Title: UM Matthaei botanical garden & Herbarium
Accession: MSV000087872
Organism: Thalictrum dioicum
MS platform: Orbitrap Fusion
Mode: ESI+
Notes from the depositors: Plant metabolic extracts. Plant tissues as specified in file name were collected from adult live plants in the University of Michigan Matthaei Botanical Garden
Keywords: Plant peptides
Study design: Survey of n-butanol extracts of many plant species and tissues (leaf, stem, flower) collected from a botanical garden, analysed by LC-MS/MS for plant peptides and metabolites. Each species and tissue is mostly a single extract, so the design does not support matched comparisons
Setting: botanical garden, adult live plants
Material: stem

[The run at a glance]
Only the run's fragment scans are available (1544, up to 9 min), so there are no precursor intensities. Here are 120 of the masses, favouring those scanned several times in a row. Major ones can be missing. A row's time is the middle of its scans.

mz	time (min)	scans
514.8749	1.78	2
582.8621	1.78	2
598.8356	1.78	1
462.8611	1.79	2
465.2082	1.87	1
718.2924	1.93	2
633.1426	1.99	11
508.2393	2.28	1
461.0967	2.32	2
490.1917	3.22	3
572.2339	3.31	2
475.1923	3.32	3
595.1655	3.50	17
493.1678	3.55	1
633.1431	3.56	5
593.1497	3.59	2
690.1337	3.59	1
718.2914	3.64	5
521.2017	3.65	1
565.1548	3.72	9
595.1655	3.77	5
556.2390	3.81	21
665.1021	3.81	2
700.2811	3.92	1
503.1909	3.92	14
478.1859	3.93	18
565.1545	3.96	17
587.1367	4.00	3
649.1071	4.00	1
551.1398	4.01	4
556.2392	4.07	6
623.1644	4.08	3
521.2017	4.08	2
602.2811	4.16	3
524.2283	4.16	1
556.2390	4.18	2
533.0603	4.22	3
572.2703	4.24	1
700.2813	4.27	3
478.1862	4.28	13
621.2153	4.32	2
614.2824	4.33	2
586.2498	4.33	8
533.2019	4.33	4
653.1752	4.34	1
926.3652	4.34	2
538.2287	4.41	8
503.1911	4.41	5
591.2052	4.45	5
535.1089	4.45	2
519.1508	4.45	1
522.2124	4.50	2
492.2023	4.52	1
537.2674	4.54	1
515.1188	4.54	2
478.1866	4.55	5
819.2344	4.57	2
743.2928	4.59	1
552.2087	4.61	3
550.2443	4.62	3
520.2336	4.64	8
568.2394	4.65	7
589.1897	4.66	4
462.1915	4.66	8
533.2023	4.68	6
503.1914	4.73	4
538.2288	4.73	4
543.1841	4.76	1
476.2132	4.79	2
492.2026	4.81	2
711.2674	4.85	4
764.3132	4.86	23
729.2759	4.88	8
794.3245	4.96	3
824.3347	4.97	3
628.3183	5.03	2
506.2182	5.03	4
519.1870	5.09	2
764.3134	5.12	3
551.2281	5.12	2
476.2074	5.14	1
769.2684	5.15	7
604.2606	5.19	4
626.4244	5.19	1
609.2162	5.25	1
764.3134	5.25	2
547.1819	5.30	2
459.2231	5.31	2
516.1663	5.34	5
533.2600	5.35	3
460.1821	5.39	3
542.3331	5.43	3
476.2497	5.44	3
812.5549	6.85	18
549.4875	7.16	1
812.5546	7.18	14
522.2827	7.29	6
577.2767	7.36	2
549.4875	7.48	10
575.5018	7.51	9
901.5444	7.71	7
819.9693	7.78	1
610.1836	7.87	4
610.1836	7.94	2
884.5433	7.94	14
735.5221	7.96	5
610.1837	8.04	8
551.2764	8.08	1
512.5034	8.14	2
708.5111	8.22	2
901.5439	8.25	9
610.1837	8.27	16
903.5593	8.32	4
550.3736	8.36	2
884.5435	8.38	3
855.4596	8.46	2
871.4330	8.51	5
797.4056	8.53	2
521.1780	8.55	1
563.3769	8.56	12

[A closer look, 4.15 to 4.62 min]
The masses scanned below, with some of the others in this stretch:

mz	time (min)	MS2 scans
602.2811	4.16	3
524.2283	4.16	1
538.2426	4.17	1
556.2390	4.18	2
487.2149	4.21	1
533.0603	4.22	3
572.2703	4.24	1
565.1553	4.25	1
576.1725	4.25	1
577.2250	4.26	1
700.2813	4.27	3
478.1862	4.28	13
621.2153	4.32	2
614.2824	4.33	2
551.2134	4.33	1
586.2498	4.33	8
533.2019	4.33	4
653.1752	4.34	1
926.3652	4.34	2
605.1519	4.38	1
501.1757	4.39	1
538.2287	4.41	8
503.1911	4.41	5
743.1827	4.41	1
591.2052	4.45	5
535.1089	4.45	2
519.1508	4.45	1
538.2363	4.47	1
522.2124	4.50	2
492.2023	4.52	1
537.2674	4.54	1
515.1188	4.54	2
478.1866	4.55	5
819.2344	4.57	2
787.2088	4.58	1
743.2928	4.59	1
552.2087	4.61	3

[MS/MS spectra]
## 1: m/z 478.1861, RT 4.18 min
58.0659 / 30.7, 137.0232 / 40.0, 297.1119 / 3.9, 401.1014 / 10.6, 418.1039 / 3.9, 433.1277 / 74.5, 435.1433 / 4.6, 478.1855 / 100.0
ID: Tentative composition C27H28NO7+. Another ion of the same compound would help confirm this. Confidence 0.76.
Peaks: 478.1855 = precursor; 435.1433 = C25H23O7+; 433.1277 = C25H21O7+; 401.1014 = C24H17O6+; 297.1119 = C18H17O4+; 137.0232 = C7H5O3+; 58.0659 = C3H8N+

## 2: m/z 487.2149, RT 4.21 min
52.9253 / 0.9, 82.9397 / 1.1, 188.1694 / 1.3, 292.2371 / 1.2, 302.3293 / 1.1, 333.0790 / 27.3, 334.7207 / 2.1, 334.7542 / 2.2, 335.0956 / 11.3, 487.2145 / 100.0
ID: Tentative composition C21H36NaO11+. Confidence 0.74.
Possible structures for C21H36O11 [M+Na]+ (probability): C=CC(C)(CCC=C(C)CO)OC1OC(COC2OCC(O)C(O)C2O)C(O)C(O)C1O 0.17; C=CC(C)(CCC=C(C)CO)OC1OC(COC2OCC(O)(CO)C2O)C(O)C(O)C1O 0.09; not listed 0.74
Peaks: 487.2145 = precursor; 335.0956 = C11H20NaO10+; 333.0790 = C11H18NaO10+

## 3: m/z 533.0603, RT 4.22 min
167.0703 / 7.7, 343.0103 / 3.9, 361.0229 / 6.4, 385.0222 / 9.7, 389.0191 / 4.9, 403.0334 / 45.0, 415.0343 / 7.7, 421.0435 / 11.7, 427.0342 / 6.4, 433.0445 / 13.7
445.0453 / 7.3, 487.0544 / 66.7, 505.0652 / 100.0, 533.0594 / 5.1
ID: Losses from the precursor: CO to 505.0652, CH2O2 to 487.0544.

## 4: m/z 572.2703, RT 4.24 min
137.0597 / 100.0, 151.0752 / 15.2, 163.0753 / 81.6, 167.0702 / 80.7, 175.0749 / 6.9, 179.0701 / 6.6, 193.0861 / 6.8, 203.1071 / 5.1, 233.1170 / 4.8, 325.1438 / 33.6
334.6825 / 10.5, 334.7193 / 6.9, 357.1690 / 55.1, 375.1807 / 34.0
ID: Likely formula C27H38O12 ([M+NH4]+, ion C27H42NO12+). Confidence 0.99.
Possible structures for C27H38O12 [M+NH4]+ (probability): COc1cc(CC(COC2OC(CO)C(O)C(O)C2O)C(CO)Cc2cc(OC)c(O)c(OC)c2)ccc1O (in silico) 0.11; COc1cc(CC(CO)C(COC2OC(CO)C(O)C(O)C2O)Cc2cc(OC)c(O)c(OC)c2)ccc1O (in silico) 0.06; not listed 0.83
Peaks: 375.1807 = C21H27O6+; 233.1170 = C14H17O3+; 203.1071 = C13H15O2+; 193.0861 = C11H13O3+; 179.0701 = C10H11O3+; 175.0749 = C11H11O2+; 167.0702 = C9H11O3+; 163.0753 = C10H11O2+; 151.0752 = C9H11O2+; 137.0597 = C8H9O2+

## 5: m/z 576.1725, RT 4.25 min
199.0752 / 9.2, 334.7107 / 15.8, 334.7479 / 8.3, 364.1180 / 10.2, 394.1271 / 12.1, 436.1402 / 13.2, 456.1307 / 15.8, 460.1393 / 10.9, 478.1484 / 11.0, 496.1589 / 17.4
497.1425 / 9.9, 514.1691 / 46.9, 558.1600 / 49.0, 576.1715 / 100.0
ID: Likely formula C27H29NO13 ([M+H]+, ion C27H30NO13+). This scan alone may not settle the call. Confidence 0.75.
Possible structures for C27H29NO13 [M+H]+ (probability): O=C(CC1CCCN1)OCC1OC(Oc2c(-c3ccc(O)c(O)c3)oc3cc(O)cc(O)c3c2=O)C(O)C(O)C1O (in silico) 0.12; not listed 0.88
Peaks: 576.1715 = precursor; 558.1600 = C27H28NO12+; 496.1589 = C23H28O12+•; 478.1484 = C23H26O11+•; 460.1393 = C26H22NO7+; 456.1307 = C23H22NO9+; 436.1402 = C24H22NO7+; 394.1271 = C19H22O9+•; 364.1180 = C21H18NO5+; 199.0752 = C13H11O2+

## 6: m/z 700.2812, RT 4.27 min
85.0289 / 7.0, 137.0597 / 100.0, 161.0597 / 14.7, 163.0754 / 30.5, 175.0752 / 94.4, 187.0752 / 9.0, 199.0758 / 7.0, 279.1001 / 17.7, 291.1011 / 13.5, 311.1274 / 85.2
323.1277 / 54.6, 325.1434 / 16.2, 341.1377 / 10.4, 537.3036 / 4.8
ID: Tentatively COc1cc(C2Oc3c(OC)cc(C=CCOC4OC(CO)C(O)C(O)C4O)cc3C2CO)ccc1OC1OC(CO)C(O)C(O)C1O or a related isomer (C32H42O16, [M+NH4]+). Confidence 0.53.
Peaks: 341.1377 = C20H21O5+; 325.1434 = C20H21O4+; 323.1277 = C20H19O4+; 311.1274 = C19H19O4+; 291.1011 = C19H15O3+; 199.0758 = C13H11O2+; 187.0752 = C12H11O2+; 175.0752 = C11H11O2+; 163.0754 = C10H11O2+; 161.0597 = C10H9O2+; 137.0597 = C8H9O2+; 85.0289 = C4H5O2+

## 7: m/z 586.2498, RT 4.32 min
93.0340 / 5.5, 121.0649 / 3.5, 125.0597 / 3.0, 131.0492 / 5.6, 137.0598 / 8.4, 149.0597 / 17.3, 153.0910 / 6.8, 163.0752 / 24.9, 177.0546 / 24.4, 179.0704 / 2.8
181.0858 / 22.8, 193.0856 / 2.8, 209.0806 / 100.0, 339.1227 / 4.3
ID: Tentatively Citrusin B, COc1cc(C(O)C(CO)Oc2c(OC)cc(C=CCO)cc2OC)ccc1OC1OC(CO)C(O)C(O)C1O or a related isomer (C27H36O13, [M+NH4]+). Confidence 0.52.
Possible structures for C27H36O13 [M+NH4]+ (probability): Citrusin B, COc1cc(C(O)C(CO)Oc2c(OC)cc(C=CCO)cc2OC)ccc1OC1OC(CO)C(O)C(O)C1O 0.30; Guaiacylglycerol beta-sinapyl ether 7-O-glucoside, COc1cc(C(OC2OC(CO)C(O)C(O)C2O)C(CO)Oc2c(OC)cc(C=CCO)cc2OC)ccc1O 0.11; COc1cc(C(O)C(CO)Oc2c(OC)cc(C=CCOC3OC(CO)C(O)C(O)C3O)cc2OC)ccc1O 0.03; not listed 0.56
Peaks: 209.0806 = C11H13O4+; 181.0858 = C10H13O3+; 177.0546 = C10H9O3+; 163.0752 = C10H11O2+; 153.0910 = C9H13O2+; 149.0597 = C9H9O2+; 137.0598 = C8H9O2+; 131.0492 = C9H7O+; 93.0340 = C6H5O+

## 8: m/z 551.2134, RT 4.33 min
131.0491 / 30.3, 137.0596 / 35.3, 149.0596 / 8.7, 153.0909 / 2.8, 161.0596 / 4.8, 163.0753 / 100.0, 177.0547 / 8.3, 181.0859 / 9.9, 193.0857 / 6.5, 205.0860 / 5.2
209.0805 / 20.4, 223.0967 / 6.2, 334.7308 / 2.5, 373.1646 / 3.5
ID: Tentative composition C27H35O12+. Another ion of the same compound would help confirm this. Confidence 0.61.
Peaks: 223.0967 = C12H15O4+; 209.0805 = C11H13O4+; 205.0860 = C12H13O3+; 193.0857 = C11H13O3+; 181.0859 = C10H13O3+; 177.0547 = C10H9O3+; 163.0753 = C10H11O2+; 161.0596 = C10H9O2+; 149.0596 = C9H9O2+; 137.0596 = C8H9O2+; 131.0491 = C9H7O+

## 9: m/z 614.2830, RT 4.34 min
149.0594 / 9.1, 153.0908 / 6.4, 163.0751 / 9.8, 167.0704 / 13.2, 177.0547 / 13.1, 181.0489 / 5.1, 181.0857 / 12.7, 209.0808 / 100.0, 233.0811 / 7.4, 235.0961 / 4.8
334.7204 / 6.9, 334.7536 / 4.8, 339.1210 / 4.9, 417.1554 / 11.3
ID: Likely formula C29H40O13 ([M+NH4]+, ion C29H44NO13+). Confidence 0.91.
Peaks: 235.0961 = C13H15O4+; 233.0811 = C13H13O4+; 209.0808 = C11H13O4+; 181.0857 = C10H13O3+; 181.0489 = C9H9O4+; 177.0547 = C10H9O3+; 167.0704 = C9H11O3+; 163.0751 = C10H11O2+; 153.0908 = C9H13O2+; 149.0594 = C9H9O2+

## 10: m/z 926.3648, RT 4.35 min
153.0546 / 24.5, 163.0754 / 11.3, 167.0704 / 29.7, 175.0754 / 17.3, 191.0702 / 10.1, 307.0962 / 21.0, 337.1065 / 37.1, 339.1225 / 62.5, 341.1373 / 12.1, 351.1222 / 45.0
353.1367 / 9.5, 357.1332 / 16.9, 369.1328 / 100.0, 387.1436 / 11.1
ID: Likely formula C43H56O21 ([M+NH4]+, ion C43H60NO21+). Confidence 0.93.
Peaks: 387.1436 = C21H23O7+; 369.1328 = C21H21O6+; 357.1332 = C20H21O6+; 351.1222 = C21H19O5+; 339.1225 = C20H19O5+; 337.1065 = C20H17O5+; 307.0962 = C19H15O4+; 191.0702 = C11H11O3+; 175.0754 = C11H11O2+; 167.0704 = C9H11O3+; 163.0754 = C10H11O2+; 153.0546 = C8H9O3+

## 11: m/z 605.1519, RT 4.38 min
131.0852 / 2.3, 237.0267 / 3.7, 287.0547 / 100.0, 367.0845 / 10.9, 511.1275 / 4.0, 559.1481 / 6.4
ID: Tentative composition C28H29O15+. This scan alone may not settle the call. Confidence 0.56.
Peaks: 287.0547 = C15H11O6+

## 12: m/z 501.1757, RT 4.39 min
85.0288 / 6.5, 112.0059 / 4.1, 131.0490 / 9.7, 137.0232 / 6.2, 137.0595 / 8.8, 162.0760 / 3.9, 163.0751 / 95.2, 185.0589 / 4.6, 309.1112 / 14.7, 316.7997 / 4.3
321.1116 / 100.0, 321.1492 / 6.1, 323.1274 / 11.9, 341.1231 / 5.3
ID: The ion is C26H29O10+. Confidence 0.97.
Peaks: 341.1231 = C16H21O8+; 323.1274 = C20H19O4+; 321.1492 = C21H21O3+; 321.1116 = C20H17O4+; 185.0589 = C12H9O2+; 163.0751 = C10H11O2+; 137.0595 = C8H9O2+; 137.0232 = C7H5O3+; 131.0490 = C9H7O+; 85.0288 = C4H5O2+

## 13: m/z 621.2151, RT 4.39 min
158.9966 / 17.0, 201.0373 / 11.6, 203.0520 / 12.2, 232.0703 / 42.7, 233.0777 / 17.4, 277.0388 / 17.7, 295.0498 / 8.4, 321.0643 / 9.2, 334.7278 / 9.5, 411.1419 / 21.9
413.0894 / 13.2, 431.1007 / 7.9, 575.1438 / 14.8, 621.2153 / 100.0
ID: Likely formula C28H38O14 ([M+Na]+, ion C28H38NaO14+).

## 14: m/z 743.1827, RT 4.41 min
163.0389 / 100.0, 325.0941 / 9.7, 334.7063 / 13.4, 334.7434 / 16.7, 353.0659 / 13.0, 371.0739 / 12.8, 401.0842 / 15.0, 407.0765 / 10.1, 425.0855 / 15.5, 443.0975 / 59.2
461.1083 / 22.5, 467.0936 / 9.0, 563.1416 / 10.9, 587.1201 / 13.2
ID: Tentative composition C35H35O18+. Confidence 0.53.
Peaks: 563.1416 = C26H27O14+; 461.1083 = C22H21O11+; 443.0975 = C22H19O10+; 407.0765 = C22H15O8+; 353.0659 = C19H13O7+; 163.0389 = C9H7O3+

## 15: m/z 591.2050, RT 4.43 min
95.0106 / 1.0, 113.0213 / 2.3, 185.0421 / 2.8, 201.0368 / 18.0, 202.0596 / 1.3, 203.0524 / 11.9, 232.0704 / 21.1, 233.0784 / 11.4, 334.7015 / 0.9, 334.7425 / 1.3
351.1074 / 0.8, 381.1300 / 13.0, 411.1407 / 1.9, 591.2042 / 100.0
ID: Likely formula C27H36O13 ([M+Na]+, ion C27H36NaO13+). Confidence 0.96.
Possible structures for C27H36O13 [M+Na]+ (probability): Guaiacylglycerol beta-sinapyl ether 7-O-glucoside, COc1cc(C(OC2OC(CO)C(O)C(O)C2O)C(CO)Oc2c(OC)cc(C=CCO)cc2OC)ccc1O 0.46; COc1cc(C=CCO)ccc1OC(CO)C(OC1OC(CO)C(O)C(O)C1O)c1cc(OC)c(O)c(OC)c1 0.13; Citrusin B, COc1cc(C(O)C(CO)Oc2c(OC)cc(C=CCO)cc2OC)ccc1OC1OC(CO)C(O)C(O)C1O 0.06; not listed 0.35
Peaks: 591.2042 = precursor; 411.1407 = C21H24NaO7+; 381.1300 = C20H22NaO6+; 233.0784 = C11H14NaO4+; 232.0704 = C11H13NaO4+•; 203.0524 = C6H12NaO6+; 201.0368 = C6H10NaO6+; 185.0421 = C6H10NaO5+; 113.0213 = C3H6NaO3+; 95.0106 = C3H4NaO2+

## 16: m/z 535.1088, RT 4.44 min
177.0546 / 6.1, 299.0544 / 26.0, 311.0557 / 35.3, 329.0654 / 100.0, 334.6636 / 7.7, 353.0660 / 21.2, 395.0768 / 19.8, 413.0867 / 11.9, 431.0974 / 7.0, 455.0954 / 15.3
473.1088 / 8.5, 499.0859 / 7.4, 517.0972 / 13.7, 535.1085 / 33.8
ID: Tentatively O=C(O)CC(=O)OC1C(c2c(O)cc(O)c3c(=O)cc(-c4ccc(O)c(O)c4)oc23)OC(CO)C(O)C1O or a related isomer (C24H22O14, [M+H]+). Confidence 0.51.
Possible structures for C24H22O14 [M+H]+ (probability): O=C(O)CC(=O)OC1C(c2c(O)cc(O)c3c(=O)cc(-c4ccc(O)c(O)c4)oc23)OC(CO)C(O)C1O 0.35; O=C(O)CC(=O)OCC1OC(c2c(O)cc3oc(-c4ccc(O)c(O)c4)cc(=O)c3c2O)C(O)C(O)C1O 0.10; O=C(O)CC(=O)OC1C(c2c(O)cc3oc(-c4ccc(O)c(O)c4)cc(=O)c3c2O)OC(CO)C(O)C1O (in silico) 0.03; not listed 0.52
Peaks: 535.1085 = precursor; 517.0972 = C24H21O13+; 499.0859 = C24H19O12+; 473.1088 = C23H21O11+; 431.0974 = C21H19O10+; 413.0867 = C21H17O9+; 395.0768 = C21H15O8+; 353.0660 = C19H13O7+; 329.0654 = C17H13O7+; 311.0557 = C17H11O6+; 299.0544 = C16H11O6+; 177.0546 = C10H9O3+

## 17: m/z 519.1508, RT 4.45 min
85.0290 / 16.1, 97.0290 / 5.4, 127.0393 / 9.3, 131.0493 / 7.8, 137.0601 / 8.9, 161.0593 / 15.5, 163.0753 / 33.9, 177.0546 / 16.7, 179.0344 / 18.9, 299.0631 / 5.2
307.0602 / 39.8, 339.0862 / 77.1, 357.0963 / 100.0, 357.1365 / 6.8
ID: Likely formula C25H26O12 ([M+H]+, ion C25H27O12+). Confidence 0.87. Class: Coumarinolignans.
Peaks: 357.0963 = C19H17O7+; 339.0862 = C19H15O6+; 307.0602 = C18H11O5+; 179.0344 = C9H7O4+; 177.0546 = C10H9O3+; 163.0753 = C10H11O2+; 161.0593 = C10H9O2+; 137.0601 = C8H9O2+; 131.0493 = C9H7O+; 127.0393 = C6H7O3+; 97.0290 = C5H5O2+; 85.0290 = C4H5O2+

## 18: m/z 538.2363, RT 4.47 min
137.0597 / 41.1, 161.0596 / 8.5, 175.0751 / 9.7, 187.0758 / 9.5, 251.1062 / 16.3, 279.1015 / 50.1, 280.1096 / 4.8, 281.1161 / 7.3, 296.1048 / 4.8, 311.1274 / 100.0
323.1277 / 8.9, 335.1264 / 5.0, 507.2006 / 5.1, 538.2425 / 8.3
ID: Tentative formulas, best first: C29H36N3O5S+ 0.15.

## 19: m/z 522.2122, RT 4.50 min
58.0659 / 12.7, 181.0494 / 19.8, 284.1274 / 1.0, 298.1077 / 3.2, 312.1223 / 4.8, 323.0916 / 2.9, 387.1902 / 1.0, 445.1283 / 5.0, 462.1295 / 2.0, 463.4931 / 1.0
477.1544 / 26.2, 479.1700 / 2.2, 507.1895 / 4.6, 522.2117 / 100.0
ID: Tentative composition C29H32NO8+. Another ion of the same compound would help confirm this. Confidence 0.54.
Peaks: 522.2117 = precursor; 507.1895 = C28H29NO8+•; 479.1700 = C27H27O8+; 477.1544 = C27H25O8+; 445.1283 = C26H21O7+; 323.0916 = C19H15O5+; 312.1223 = C18H18NO4+; 298.1077 = C17H16NO4+; 181.0494 = C9H9O4+; 58.0659 = C3H8N+

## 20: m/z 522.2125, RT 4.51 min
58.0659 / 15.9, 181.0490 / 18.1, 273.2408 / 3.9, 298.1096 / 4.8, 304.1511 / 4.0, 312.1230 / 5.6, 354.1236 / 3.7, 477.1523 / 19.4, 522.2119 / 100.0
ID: Tentative composition C29H32NO8+. Another ion of the same compound would help confirm this. Confidence 0.53.
Peaks: 522.2119 = precursor; 312.1230 = C18H18NO4+; 181.0490 = C9H9O4+; 58.0659 = C3H8N+

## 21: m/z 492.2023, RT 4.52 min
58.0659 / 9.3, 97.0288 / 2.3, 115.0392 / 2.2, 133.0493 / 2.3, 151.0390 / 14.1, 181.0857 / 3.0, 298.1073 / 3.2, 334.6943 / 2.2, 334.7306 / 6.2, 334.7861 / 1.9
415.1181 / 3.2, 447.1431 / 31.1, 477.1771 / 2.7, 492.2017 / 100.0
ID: Fragments with one fitting formula: 115.0392 C5H7O3+, 97.0288 C5H5O2+. Tentative formulas, best first: C28H30NO7+ 0.43.

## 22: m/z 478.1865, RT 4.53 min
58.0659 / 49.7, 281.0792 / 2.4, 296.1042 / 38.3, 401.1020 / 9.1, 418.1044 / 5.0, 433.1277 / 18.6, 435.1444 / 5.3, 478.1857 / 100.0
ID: Tentative composition C27H28NO7+. Another ion of the same compound would help confirm this. Confidence 0.56.
Peaks: 478.1857 = precursor; 435.1444 = C25H23O7+; 433.1277 = C25H21O7+; 418.1044 = C24H18O7+•; 401.1020 = C24H17O6+; 296.1042 = C18H16O4+•; 58.0659 = C3H8N+

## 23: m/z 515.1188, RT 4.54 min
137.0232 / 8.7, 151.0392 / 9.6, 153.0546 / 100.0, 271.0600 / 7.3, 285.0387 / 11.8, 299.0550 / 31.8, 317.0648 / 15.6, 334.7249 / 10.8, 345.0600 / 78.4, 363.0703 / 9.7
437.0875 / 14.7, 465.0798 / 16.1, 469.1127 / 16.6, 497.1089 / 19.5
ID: The ion is C25H23O12+. Confidence 0.95.
Peaks: 497.1089 = C25H21O11+; 469.1127 = C24H21O10+; 437.0875 = C23H17O9+; 363.0703 = C17H15O9+; 345.0600 = C17H13O8+; 317.0648 = C16H13O7+; 299.0550 = C16H11O6+; 285.0387 = C15H9O6+; 271.0600 = C15H11O5+; 153.0546 = C8H9O3+; 151.0392 = C8H7O3+; 137.0232 = C7H5O3+

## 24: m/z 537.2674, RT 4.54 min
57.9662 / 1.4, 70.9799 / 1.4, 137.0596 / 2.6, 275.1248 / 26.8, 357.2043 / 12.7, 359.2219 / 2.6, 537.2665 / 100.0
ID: Tentative composition C26H42NaO10+. Confidence 0.65.
Peaks: 537.2665 = precursor; 359.2219 = C22H31O4+; 357.2043 = C20H30NaO4+; 275.1248 = C14H20NaO4+; 137.0596 = C8H9O2+

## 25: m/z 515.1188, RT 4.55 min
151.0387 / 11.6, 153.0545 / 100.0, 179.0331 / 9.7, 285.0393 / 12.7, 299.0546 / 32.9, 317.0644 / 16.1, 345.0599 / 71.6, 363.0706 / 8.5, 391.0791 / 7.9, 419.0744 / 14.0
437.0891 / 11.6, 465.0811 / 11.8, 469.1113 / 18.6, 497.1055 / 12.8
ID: Likely formula C25H22O12 ([M+H]+, ion C25H23O12+). Confidence 0.84.
Peaks: 465.0811 = C24H17O10+; 363.0706 = C17H15O9+; 345.0599 = C17H13O8+; 299.0546 = C16H11O6+; 285.0393 = C15H9O6+; 179.0331 = C9H7O4+; 153.0545 = C8H9O3+; 151.0387 = C8H7O3+

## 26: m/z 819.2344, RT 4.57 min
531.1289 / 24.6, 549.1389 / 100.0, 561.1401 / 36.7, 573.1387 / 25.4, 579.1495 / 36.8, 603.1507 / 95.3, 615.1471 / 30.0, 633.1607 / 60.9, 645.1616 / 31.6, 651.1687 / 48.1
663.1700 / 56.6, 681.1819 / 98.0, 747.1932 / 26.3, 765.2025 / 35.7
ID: Losses from the precursor: 3 H2O to 765.2025.

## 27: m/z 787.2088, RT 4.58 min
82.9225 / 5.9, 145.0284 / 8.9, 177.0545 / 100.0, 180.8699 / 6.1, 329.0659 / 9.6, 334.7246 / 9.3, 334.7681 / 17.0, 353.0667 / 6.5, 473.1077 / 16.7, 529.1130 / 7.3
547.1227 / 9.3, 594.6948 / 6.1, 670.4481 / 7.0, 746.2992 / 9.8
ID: Tentatively COc1cc(C=CC(=O)OCC2OC(OC3C(c4c(O)cc5oc(-c6ccc(O)c(O)c6)cc(=O)c5c4O)OC(CO)C(O)C3O)C(O)C(O)C2O)ccc1O or a related isomer (C37H38O19, [M+H]+). Confidence 0.69.
Peaks: 547.1227 = C29H23O11+; 529.1130 = C29H21O10+; 473.1077 = C23H21O11+; 353.0667 = C19H13O7+; 329.0659 = C17H13O7+; 177.0545 = C10H9O3+; 145.0284 = C9H5O2+

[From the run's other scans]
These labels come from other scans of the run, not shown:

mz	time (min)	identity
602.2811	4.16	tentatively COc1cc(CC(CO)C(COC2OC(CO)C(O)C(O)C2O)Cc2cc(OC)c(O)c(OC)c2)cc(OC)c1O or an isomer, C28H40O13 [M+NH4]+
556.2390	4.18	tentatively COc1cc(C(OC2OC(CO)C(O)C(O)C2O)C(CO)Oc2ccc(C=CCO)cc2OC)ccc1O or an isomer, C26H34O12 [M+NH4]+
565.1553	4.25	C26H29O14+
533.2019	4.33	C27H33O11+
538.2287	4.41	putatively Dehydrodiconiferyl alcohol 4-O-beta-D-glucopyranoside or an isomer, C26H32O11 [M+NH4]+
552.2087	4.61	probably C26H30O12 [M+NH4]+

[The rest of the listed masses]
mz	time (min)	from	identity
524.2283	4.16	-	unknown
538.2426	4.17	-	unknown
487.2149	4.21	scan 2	tentatively C21H36NaO11+
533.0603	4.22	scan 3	unknown
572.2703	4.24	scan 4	probably C27H38O12 [M+NH4]+
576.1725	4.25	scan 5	probably C27H29NO13 [M+H]+
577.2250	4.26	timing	probably [M+Na]+ of the molecule that gives 572.2703 (C27H38O12)
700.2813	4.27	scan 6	tentatively COc1cc(C2Oc3c(OC)cc(C=CCOC4OC(CO)C(O)C(O)C4O)cc3C2CO)ccc1OC1OC(CO)C(O)C(O)C1O or an isomer, C32H42O16 [M+NH4]+
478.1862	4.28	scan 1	tentatively C27H28NO7+
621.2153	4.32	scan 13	probably C28H38O14 [M+Na]+
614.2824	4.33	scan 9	probably C29H40O13 [M+NH4]+
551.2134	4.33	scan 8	tentatively C27H35O12+
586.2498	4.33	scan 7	tentatively Citrusin B or an isomer, C27H36O13 [M+NH4]+
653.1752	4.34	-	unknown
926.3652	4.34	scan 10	probably C43H56O21 [M+NH4]+
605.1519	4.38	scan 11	tentatively C28H29O15+
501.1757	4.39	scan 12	C26H29O10+
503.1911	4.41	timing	probably [M+H-H2O]+ of the molecule that gives 538.2287 (C26H32O11)
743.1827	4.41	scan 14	tentatively C35H35O18+
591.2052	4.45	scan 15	probably C27H36O13 [M+Na]+
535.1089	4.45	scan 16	tentatively O=C(O)CC(=O)OC1C(c2c(O)cc(O)c3c(=O)cc(-c4ccc(O)c(O)c4)oc23)OC(CO)C(O)C1O or an isomer, C24H22O14 [M+H]+
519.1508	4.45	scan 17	probably C25H26O12 [M+H]+
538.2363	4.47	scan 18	unknown
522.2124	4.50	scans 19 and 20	tentatively C29H32NO8+
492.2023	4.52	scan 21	unknown
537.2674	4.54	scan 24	tentatively C26H42NaO10+
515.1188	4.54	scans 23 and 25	probably C25H22O12 [M+H]+
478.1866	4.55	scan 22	tentatively C27H28NO7+
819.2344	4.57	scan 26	unknown
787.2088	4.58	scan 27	tentatively COc1cc(C=CC(=O)OCC2OC(OC3C(c4c(O)cc5oc(-c6ccc(O)c(O)c6)cc(=O)c5c4O)OC(CO)C(O)C3O)C(O)C(O)C2O)ccc1O or an isomer, C37H38O19 [M+H]+
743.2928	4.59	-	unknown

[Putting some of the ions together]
- At 4.24 min, 2 masses probably come from one molecule, C27H38O12: 572.2703 [M+NH4]+ and 577.2250 [M+Na]+.
- At 4.41 min, 2 masses probably come from one molecule, putatively Dehydrodiconiferyl alcohol 4-O-beta-D-glucopyranoside or an isomer (C26H32O11): 538.2287 [M+NH4]+ and 503.1911 [M+H-H2O]+.